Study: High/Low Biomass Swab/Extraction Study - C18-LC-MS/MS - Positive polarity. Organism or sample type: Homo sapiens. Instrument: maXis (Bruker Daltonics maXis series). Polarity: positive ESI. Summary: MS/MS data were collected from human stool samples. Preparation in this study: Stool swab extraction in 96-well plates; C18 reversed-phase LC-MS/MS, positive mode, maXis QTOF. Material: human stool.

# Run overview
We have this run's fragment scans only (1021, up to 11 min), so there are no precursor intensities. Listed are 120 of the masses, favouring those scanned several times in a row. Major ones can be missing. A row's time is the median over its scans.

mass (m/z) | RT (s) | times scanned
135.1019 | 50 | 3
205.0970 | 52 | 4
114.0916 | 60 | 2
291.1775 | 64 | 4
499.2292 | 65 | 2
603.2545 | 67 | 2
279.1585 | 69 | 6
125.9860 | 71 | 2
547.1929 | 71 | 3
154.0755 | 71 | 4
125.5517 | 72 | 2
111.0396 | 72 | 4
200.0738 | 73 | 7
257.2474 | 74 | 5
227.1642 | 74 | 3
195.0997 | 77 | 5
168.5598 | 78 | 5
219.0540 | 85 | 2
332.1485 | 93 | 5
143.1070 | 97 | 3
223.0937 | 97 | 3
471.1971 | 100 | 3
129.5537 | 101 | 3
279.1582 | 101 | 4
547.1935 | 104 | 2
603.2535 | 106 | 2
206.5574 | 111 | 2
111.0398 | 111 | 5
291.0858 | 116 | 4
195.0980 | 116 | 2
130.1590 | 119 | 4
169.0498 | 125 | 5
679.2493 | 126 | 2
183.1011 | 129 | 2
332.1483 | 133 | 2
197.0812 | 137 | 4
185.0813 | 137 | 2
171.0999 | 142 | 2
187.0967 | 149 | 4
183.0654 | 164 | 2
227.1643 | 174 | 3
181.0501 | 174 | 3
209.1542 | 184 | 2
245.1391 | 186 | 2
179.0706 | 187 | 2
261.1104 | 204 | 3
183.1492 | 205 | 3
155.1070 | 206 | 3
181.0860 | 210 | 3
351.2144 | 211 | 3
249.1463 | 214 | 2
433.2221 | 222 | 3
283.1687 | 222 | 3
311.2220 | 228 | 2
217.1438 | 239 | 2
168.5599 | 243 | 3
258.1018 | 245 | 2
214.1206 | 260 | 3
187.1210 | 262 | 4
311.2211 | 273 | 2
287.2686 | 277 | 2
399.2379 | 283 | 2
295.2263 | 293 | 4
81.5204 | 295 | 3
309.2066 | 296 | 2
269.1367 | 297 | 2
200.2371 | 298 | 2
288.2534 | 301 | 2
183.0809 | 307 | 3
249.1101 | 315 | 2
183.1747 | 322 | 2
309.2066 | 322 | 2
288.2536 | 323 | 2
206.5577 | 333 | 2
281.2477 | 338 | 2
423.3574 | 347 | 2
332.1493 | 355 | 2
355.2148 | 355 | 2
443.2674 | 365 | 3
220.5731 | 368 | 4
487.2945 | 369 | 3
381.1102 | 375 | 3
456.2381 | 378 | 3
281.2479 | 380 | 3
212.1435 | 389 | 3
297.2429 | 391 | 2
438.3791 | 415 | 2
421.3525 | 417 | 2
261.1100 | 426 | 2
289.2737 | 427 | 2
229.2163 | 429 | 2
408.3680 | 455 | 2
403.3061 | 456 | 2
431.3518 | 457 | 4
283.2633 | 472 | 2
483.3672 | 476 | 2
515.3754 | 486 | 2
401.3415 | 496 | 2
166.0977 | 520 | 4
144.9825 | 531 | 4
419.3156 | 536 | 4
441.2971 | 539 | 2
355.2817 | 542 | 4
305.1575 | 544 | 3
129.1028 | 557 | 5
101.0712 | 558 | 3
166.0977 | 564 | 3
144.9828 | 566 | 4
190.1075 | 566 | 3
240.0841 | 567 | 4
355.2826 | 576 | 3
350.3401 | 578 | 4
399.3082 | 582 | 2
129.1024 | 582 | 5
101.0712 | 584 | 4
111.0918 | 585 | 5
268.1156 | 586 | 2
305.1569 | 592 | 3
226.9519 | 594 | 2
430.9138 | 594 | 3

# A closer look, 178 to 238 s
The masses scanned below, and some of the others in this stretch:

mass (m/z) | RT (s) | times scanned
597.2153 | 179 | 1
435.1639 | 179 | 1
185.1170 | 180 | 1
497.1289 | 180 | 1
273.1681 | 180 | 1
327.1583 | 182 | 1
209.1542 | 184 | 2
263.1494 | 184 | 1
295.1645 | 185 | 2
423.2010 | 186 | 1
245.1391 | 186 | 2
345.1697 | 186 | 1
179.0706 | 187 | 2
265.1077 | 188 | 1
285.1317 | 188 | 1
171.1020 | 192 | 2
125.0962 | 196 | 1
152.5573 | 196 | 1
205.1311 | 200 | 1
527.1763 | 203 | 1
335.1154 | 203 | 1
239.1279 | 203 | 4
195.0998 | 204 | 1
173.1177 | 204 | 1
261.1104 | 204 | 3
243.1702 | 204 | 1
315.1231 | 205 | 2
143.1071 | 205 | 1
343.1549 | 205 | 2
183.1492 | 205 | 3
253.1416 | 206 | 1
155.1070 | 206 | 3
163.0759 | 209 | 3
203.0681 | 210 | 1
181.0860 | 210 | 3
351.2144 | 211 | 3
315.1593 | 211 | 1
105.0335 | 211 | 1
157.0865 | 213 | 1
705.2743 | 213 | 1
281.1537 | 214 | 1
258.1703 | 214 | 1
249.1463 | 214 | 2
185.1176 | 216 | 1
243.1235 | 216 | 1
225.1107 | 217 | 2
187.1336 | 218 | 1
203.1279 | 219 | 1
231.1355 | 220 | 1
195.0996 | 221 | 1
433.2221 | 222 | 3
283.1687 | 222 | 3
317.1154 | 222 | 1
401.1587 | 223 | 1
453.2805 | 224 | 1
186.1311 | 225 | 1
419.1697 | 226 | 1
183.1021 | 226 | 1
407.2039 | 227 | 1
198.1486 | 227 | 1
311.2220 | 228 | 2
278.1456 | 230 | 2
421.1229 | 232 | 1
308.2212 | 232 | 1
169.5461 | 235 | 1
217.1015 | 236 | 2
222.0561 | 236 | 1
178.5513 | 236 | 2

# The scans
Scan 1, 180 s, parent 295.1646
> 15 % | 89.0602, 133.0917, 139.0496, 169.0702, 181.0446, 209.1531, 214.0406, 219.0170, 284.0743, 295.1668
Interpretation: Low-mass fragments fit 89.0602 C4H9O2+. Commonly read as 89.0602 (polyethylene glycol unit), though other structures fit. No formula scored well. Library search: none.

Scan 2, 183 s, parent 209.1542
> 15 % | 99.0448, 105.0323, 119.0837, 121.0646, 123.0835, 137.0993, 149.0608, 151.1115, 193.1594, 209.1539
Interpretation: Tentative composition C13H21O2+. Some main peaks are unassigned, so the spectrum may be mixed.

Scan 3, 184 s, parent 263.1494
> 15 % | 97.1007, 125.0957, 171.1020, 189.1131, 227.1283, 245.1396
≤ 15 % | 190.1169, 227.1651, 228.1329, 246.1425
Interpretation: Tentatively the lipid MG 9:1;O2 (C12H22O6, [M+H]+).
Annotated peaks: 97.1007 C7H13+ | 125.0957 C8H13O+ | 171.1020 C9H15O3+ | 189.1131 C9H17O4+ | 227.1283 C12H19O4+ | 245.1396 C12H21O5+

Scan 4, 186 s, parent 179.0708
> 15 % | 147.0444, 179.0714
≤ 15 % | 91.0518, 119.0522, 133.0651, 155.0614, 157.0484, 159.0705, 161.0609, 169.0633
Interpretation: Likely formula C10H10O3 ([M+H]+, ion C10H11O3+).

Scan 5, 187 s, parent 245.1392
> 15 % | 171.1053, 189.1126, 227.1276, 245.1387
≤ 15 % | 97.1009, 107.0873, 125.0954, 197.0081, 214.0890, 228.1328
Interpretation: Elutes with scan 3, and together they fit one molecule, C12H22O6, as [M+H]+ there and [M+H-H2O]+ here. The ion is then C12H21O5+.

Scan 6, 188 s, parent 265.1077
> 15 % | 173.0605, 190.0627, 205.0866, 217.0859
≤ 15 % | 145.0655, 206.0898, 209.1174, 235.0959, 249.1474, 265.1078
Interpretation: The ion is C14H17O5+.
Annotated peaks: 145.0655 C10H9O+ | 173.0605 C11H9O2+ | 205.0866 C12H13O3+ | 209.1174 C12H17O3+ | 217.0859 C13H13O3+ | 235.0959 C13H15O4+ | 265.1078 C14H17O5+ (precursor)

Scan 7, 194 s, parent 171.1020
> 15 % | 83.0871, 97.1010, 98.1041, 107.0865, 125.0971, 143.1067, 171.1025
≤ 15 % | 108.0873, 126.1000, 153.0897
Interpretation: The ion is C9H15O3+.
Annotated peaks: 83.0871 C6H11+ | 97.1010 C7H13+ | 107.0865 C8H11+ | 125.0971 C8H13O+ | 143.1067 C8H15O2+ | 153.0897 C9H13O2+ | 171.1025 C9H15O3+ (precursor)

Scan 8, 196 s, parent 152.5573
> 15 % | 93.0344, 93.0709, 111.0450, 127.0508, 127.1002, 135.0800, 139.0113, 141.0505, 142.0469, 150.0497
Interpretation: No formula scored well. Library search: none.

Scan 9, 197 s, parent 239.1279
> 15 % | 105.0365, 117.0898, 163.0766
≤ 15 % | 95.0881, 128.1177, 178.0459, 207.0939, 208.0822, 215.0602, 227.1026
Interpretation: Tentative composition C13H19O4+.
Annotated peaks: 117.0898 C6H13O2+ | 163.0766 C10H11O2+

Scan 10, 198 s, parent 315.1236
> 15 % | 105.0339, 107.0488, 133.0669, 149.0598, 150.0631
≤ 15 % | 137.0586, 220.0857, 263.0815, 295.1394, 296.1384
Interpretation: Likely formula C18H18O5 ([M+H]+, ion C18H19O5+).
Chance of each structure for C18H18O5 [M+H]+: Diethylene glycol dibenzoate, O=C(OCCOCCOC(=O)c1ccccc1)c1ccccc1, p=13% | something else, p=87%
Annotated peaks: 105.0339 C7H5O+ | 107.0488 C7H7O+ | 137.0586 C8H9O2+ | 149.0598 C9H9O2+

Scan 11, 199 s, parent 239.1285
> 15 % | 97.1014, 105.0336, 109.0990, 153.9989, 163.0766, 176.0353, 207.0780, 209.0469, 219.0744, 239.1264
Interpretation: Tentative composition C13H19O4+. This scan alone may not settle the call. Some main peaks are unassigned, so the spectrum may be mixed.

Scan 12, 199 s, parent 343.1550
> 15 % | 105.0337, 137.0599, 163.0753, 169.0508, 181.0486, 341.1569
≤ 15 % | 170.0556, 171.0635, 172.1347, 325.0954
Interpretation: Likely Di(propylene glycol) dibenzoate, CC(COCC(C)OC(=O)c1ccccc1)OC(=O)c1ccccc1 or a close isomer (C20H22O5, [M+H]+).
Chance of each structure for C20H22O5 [M+H]+: Di(propylene glycol) dibenzoate, CC(COCC(C)OC(=O)c1ccccc1)OC(=O)c1ccccc1, p=47% | 2-(2-benzoyloxypropoxy)propyl benzoate, CC(COC(=O)c1ccccc1)OCC(C)OC(=O)c1ccccc1, p=9% | 3-(3-benzoyloxypropoxy)propyl benzoate, O=C(OCCCOCCCOC(=O)c1ccccc1)c1ccccc1, p=7% | something else, p=37%
Annotated peaks: 105.0337 C7H5O+ | 137.0599 C8H9O2+ | 163.0753 C10H11O2+ | 169.0508 C8H9O4+ | 181.0486 C9H9O4+

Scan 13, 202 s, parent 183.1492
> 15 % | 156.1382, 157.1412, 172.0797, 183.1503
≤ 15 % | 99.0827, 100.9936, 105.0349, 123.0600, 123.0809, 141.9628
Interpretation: The ion is C10H19N2O+. This scan alone may not settle the call.

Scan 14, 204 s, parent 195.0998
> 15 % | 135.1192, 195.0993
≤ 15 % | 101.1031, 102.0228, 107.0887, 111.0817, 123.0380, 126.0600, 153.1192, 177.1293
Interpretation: The ion is C9H16NaO3+. Another ion of the same compound would help confirm this.

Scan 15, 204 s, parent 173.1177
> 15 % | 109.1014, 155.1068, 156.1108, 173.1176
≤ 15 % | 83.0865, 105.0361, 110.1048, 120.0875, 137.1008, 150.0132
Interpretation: Likely formula C9H16O3 ([M+H]+, ion C9H17O3+). This scan alone may not settle the call.
Chance of each structure for C9H16O3 [M+H]+: 4-oxononanoic acid, CCCCCC(=O)CCC(=O)O, p=18% | 6-(2-hydroxybutyl)oxan-2-one, CCC(O)CC1CCCC(=O)O1, p=5% | something else, p=77%
Annotated peaks: 83.0865 C6H11+ | 109.1014 C8H13+ | 155.1068 C9H15O2+ | 173.1176 C9H17O3+ (precursor)

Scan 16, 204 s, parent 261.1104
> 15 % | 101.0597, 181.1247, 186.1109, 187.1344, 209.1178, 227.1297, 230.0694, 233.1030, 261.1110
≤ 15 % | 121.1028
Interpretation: Tentative composition C13H18NaO4+. Another ion of the same compound would help confirm this. Some main peaks are unassigned, so the spectrum may be mixed.

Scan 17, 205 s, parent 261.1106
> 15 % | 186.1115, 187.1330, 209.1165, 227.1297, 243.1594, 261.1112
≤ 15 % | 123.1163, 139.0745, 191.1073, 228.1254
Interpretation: Tentative composition C13H18NaO4+. Another ion of the same compound would help confirm this.

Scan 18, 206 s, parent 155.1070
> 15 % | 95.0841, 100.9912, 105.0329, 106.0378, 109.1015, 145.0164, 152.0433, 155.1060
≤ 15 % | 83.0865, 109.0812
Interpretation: Comes out with scan 15, and the two masses fit one molecule, C9H16O3, as [M+H]+ there and [M+H-H2O]+ here. The ion is then C9H15O2+.

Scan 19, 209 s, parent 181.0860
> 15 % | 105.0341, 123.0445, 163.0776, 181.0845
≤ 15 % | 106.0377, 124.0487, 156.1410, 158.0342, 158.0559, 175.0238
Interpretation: Likely formula C10H12O3 ([M+H]+, ion C10H13O3+). This scan alone may not settle the call.
Chance of each structure for C10H12O3 [M+H]+: 3-hydroxypropyl benzoate, O=C(OCCCO)c1ccccc1, p=24% | 2-hydroxypropyl benzoate, CC(O)COC(=O)c1ccccc1, p=8% | something else, p=68%
Annotated peaks: 105.0341 C7H5O+ | 123.0445 C7H7O2+ | 181.0845 C10H13O3+ (precursor)

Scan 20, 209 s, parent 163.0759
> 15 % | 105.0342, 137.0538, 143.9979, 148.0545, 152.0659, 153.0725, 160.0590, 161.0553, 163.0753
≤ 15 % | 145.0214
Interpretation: Tentative composition C10H11O2+. Some main peaks are unassigned, so the spectrum may be mixed.

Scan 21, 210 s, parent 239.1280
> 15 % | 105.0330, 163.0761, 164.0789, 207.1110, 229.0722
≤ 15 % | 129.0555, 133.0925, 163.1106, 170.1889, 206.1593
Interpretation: Tentative composition C13H19O4+.
Chance of each structure for C13H18O4 [M+H]+: 1-(2-hydroxypropoxy)propan-2-yl benzoate, CC(O)COCC(C)OC(=O)c1ccccc1, p=18% | 1-(1-hydroxypropan-2-yloxy)propan-2-yl benzoate, CC(CO)OCC(C)OC(=O)c1ccccc1, p=8% | something else, p=74%
Annotated peaks: 105.0330 C7H5O+ | 129.0555 C6H9O3+ | 163.0761 C10H11O2+ | 163.1106 C11H15O+

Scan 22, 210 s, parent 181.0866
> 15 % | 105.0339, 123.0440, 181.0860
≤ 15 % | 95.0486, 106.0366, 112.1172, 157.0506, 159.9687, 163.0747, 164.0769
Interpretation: Likely formula C10H12O3 ([M+H]+, ion C10H13O3+).
Chance of each structure for C10H12O3 [M+H]+: 2-hydroxypropyl benzoate, CC(O)COC(=O)c1ccccc1, p=38% | ethoxymethyl benzoate, CCOCOC(=O)c1ccccc1, p=5% | something else, p=57%
Annotated peaks: 95.0486 C6H7O+ | 105.0339 C7H5O+ | 123.0440 C7H7O2+ | 163.0747 C10H11O2+ | 181.0860 C10H13O3+ (precursor)

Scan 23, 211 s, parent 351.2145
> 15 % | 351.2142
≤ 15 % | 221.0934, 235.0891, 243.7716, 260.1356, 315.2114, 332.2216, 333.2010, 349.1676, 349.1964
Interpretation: Tentative composition C18H32NaO5+. This spectrum alone may not be enough to confirm it.

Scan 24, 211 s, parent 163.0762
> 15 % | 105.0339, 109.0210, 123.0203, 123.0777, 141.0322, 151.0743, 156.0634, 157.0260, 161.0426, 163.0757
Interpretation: Tentative composition C10H11O2+. May be an in-source fragment. Some main peaks are unassigned, so the spectrum may be mixed.

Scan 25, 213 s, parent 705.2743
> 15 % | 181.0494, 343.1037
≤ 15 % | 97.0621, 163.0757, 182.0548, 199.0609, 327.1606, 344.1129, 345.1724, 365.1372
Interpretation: Likely formula C35H44O15 ([M+H]+, ion C35H45O15+).
Chance of each structure for C35H44O15 [M+H]+: COc1cc(CC(CO)C(CO)Cc2ccc(OC3OC(COC(=O)c4cc(OC)c(O)c(OC)c4)C(O)C(O)C3O)c(OC)c2)ccc1O (in silico), p=16% | something else, p=84%
Annotated peaks: 163.0757 C10H11O2+ | 181.0494 C9H9O4+ | 199.0609 C9H11O5+ | 327.1606 C20H23O4+ | 343.1037 C15H19O9+ | 345.1724 C20H25O5+ | 365.1372 C22H21O5+

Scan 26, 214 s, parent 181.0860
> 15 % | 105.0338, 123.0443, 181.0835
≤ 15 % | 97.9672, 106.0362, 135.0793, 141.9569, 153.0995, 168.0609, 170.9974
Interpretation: Likely formula C10H12O3 ([M+H]+, ion C10H13O3+).
Chance of each structure for C10H12O3 [M+H]+: 2-hydroxypropyl benzoate, CC(O)COC(=O)c1ccccc1, p=38% | 3-hydroxypropyl benzoate, O=C(OCCCO)c1ccccc1, p=3% | something else, p=59%
Annotated peaks: 105.0338 C7H5O+ | 123.0443 C7H7O2+ | 135.0793 C9H11O+

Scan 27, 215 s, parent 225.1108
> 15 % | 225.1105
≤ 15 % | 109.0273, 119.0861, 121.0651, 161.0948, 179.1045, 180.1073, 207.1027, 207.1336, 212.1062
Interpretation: The ion is C10H18NaO4+. Another ion of the same compound would help confirm this.

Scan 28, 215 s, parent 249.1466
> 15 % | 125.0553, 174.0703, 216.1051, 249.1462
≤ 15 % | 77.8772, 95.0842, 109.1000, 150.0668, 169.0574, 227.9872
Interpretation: Tentative composition C13H22NaO3+. Another ion of the same compound would help confirm this.

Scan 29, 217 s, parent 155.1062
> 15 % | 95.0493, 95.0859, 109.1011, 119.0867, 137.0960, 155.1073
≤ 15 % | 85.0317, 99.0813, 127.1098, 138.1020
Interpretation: This mass peaks at the same time as that of scan 15, and the two masses fit one molecule, C9H16O3, as [M+H]+ there and [M+H-H2O]+ here. That would make the ion C9H15O2+.
Chance of each structure for C9H14O2 [M+H]+: Octahydrocoumarin, trans-(-)-, O=C1CCC2CCCCC2O1, p=33% | 5-pent-1-enyloxolan-2-one, CCCC=CC1CCC(=O)O1, p=18% | 5-(3-methylbut-1-enyl)oxolan-2-one, CC(C)C=CC1CCC(=O)O1, p=5% | 5-(2,2-dimethylcyclopropyl)oxolan-2-one, CC1(C)CC1C1CCC(=O)O1, p=3% | something else, p=41%
Annotated peaks: 95.0493 C6H7O+ | 95.0859 C7H11+ | 99.0813 C6H11O+ | 109.1011 C8H13+ | 119.0867 C9H11+ | 137.0960 C9H13O+ | 155.1073 C9H15O2+ (precursor)

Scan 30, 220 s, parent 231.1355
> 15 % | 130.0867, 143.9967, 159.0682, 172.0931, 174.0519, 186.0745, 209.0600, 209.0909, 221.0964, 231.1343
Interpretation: Tentative composition C13H20NaO2+. Another ion of the same compound would help confirm this. Some main peaks are unassigned, so the spectrum may be mixed.

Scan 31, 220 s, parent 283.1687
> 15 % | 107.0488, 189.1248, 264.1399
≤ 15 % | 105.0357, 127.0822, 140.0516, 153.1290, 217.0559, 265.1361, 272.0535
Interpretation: Tentative composition C19H23O2+. This scan alone may not settle the call.
Annotated peaks: 107.0488 C7H7O+ | 153.1290 C10H17O+

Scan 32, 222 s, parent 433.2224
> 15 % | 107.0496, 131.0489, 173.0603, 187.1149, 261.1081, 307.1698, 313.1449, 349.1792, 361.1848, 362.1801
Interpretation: Likely formula C24H32O7 ([M+H]+, ion C24H33O7+). This scan alone may not settle the call.
Annotated peaks: 107.0496 C7H7O+ | 131.0489 C9H7O+ | 173.0603 C11H9O2+ | 307.1698 C21H23O2+ | 313.1449 C19H21O4+ | 349.1792 C23H25O3+

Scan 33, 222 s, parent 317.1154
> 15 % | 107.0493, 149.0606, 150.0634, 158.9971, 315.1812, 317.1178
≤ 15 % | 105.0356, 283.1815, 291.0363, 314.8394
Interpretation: Tentative composition C15H22ClO5+. This spectrum alone may not be enough to confirm it.
Annotated peaks: 107.0493 C7H7O+ | 149.0606 C9H9O2+ | 317.1178 C15H22ClO5+ (precursor)

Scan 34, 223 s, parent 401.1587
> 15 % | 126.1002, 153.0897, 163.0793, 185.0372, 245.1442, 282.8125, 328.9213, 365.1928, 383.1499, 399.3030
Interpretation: Tentative composition C22H25O7+. This scan alone may not settle the call. Some main peaks are unassigned, so the spectrum may be mixed.

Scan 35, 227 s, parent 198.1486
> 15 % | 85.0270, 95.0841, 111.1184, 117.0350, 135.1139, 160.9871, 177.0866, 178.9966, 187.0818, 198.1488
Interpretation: Tentative composition C11H20NO2+. Some main peaks are unassigned, so the spectrum may be mixed.

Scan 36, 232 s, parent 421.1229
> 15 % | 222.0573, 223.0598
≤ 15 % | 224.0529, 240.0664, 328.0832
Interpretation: Tentative composition C18H26N2NaO4S2+.
Annotated peaks: 240.0664 C9H15NNaO3S+

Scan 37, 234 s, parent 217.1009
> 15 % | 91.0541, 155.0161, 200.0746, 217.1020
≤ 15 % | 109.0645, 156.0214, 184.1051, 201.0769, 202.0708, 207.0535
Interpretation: Likely formula C9H13NO2S ([M+NH4]+, ion C9H17N2O2S+). Likely class: Benzene and substituted derivatives.
Chance of each structure for C9H13NO2S [M+NH4]+: N1,N1,4-trimethylbenzene-1-sulfonamide, Cc1ccc(S(=O)(=O)N(C)C)cc1, p=10% | Ethyl tosylamide, CCNS(=O)(=O)c1ccc(C)cc1, p=4% | something else, p=86%
Annotated peaks: 91.0541 C7H7+ | 109.0645 C7H9O+ | 200.0746 C9H14NO2S+ | 217.1020 C9H17N2O2S+ (precursor)

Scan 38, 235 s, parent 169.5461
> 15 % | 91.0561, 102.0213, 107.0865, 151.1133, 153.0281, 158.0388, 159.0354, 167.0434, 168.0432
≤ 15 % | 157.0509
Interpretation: No formula scored well. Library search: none.

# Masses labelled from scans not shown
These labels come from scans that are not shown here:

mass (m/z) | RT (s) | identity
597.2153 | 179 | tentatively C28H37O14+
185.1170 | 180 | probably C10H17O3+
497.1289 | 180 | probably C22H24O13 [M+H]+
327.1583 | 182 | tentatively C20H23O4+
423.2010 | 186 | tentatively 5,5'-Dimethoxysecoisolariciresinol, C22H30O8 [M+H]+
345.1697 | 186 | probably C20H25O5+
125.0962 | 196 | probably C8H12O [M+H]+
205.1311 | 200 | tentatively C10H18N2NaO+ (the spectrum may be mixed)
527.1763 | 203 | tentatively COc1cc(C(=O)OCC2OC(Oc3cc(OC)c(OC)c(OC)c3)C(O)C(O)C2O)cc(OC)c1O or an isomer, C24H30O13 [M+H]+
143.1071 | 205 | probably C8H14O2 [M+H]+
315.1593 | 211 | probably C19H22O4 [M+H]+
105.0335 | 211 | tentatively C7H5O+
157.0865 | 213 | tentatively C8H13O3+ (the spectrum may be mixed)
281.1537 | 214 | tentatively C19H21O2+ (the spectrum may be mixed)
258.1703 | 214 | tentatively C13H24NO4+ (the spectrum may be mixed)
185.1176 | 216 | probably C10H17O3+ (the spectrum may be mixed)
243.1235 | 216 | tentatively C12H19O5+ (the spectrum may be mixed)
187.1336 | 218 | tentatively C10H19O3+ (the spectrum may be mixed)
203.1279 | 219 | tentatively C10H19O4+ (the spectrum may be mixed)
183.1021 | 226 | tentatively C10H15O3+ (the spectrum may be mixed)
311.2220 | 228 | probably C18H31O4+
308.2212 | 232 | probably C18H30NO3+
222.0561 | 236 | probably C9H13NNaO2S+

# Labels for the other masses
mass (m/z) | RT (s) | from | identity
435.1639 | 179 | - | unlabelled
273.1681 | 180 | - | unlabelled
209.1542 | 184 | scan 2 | tentatively C13H21O2+ (the spectrum may be mixed)
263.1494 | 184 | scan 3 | tentatively MG 9:1;O2, C12H22O6 [M+H]+
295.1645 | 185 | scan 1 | unlabelled
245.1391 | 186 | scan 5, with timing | probably [M+H-H2O]+ of the molecule that gives 263.1494 (tentatively MG 9:1;O2)
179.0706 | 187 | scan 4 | probably C10H10O3 [M+H]+
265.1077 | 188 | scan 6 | C14H17O5+
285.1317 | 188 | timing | probably [M+Na]+ of the molecule that gives 263.1494 (tentatively MG 9:1;O2)
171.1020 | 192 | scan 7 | C9H15O3+
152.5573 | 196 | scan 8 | unlabelled
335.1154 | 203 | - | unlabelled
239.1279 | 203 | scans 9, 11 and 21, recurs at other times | tentatively C13H19O4+ (perhaps background, or a peak's tail)
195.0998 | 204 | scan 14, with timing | probably [M+Na]+ of the molecule that gives 173.1177 (C9H16O3)
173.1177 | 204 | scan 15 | probably C9H16O3 [M+H]+
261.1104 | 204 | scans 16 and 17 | tentatively C13H18NaO4+ (the spectrum may be mixed)
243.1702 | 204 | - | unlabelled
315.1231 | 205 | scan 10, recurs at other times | probably C18H18O5 [M+H]+ (perhaps background, or a peak's tail)
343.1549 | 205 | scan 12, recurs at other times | likely Di(propylene glycol) dibenzoate or an isomer, C20H22O5 [M+H]+, usually a lab contaminant (perhaps background, or a peak's tail)
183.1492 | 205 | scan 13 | probably C10H19N2O+
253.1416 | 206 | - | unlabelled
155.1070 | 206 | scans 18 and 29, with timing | probably [M+H-H2O]+ of the molecule that gives 173.1177 (C9H16O3)
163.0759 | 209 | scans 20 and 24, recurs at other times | tentatively C10H11O2+ (the spectrum may be mixed) (perhaps background, or a peak's tail)
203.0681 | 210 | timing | probably [M+Na]+ of the molecule that gives 181.0860 (C10H12O3)
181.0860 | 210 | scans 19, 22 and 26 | probably C10H12O3 [M+H]+
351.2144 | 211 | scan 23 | tentatively C18H32NaO5+
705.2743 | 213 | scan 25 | probably C35H44O15 [M+H]+
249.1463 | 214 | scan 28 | tentatively C13H22NaO3+
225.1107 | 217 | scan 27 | probably C10H18NaO4+
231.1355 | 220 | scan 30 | tentatively C13H20NaO2+ (the spectrum may be mixed)
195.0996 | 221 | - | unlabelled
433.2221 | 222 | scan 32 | probably C24H32O7 [M+H]+
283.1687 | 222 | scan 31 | tentatively C19H23O2+
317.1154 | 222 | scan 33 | tentatively C15H22ClO5+
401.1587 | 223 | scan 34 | tentatively C22H25O7+ (the spectrum may be mixed)
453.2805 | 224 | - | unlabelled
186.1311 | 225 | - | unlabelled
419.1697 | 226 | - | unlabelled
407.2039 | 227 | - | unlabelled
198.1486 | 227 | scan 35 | tentatively C11H20NO2+ (the spectrum may be mixed)
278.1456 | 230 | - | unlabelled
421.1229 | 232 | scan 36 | tentatively C18H26N2NaO4S2+
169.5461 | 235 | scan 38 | unlabelled
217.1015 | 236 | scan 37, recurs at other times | probably C9H13NO2S [M+NH4]+ (perhaps background, or a peak's tail)
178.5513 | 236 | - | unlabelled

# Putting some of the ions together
- At 184 s, 3 masses probably come from one molecule, tentatively MG 9:1;O2 (C12H22O6): 263.1494 [M+H]+, 285.1317 [M+Na]+ and 245.1391 [M+H-H2O]+.
- At 204 s, 3 masses probably come from one molecule, C9H16O3: 173.1177 [M+H]+, 195.0998 [M+Na]+ and 155.1070 [M+H-H2O]+.
- At 210 s, 2 masses probably come from one molecule, C10H12O3: 181.0860 [M+H]+ and 203.0681 [M+Na]+.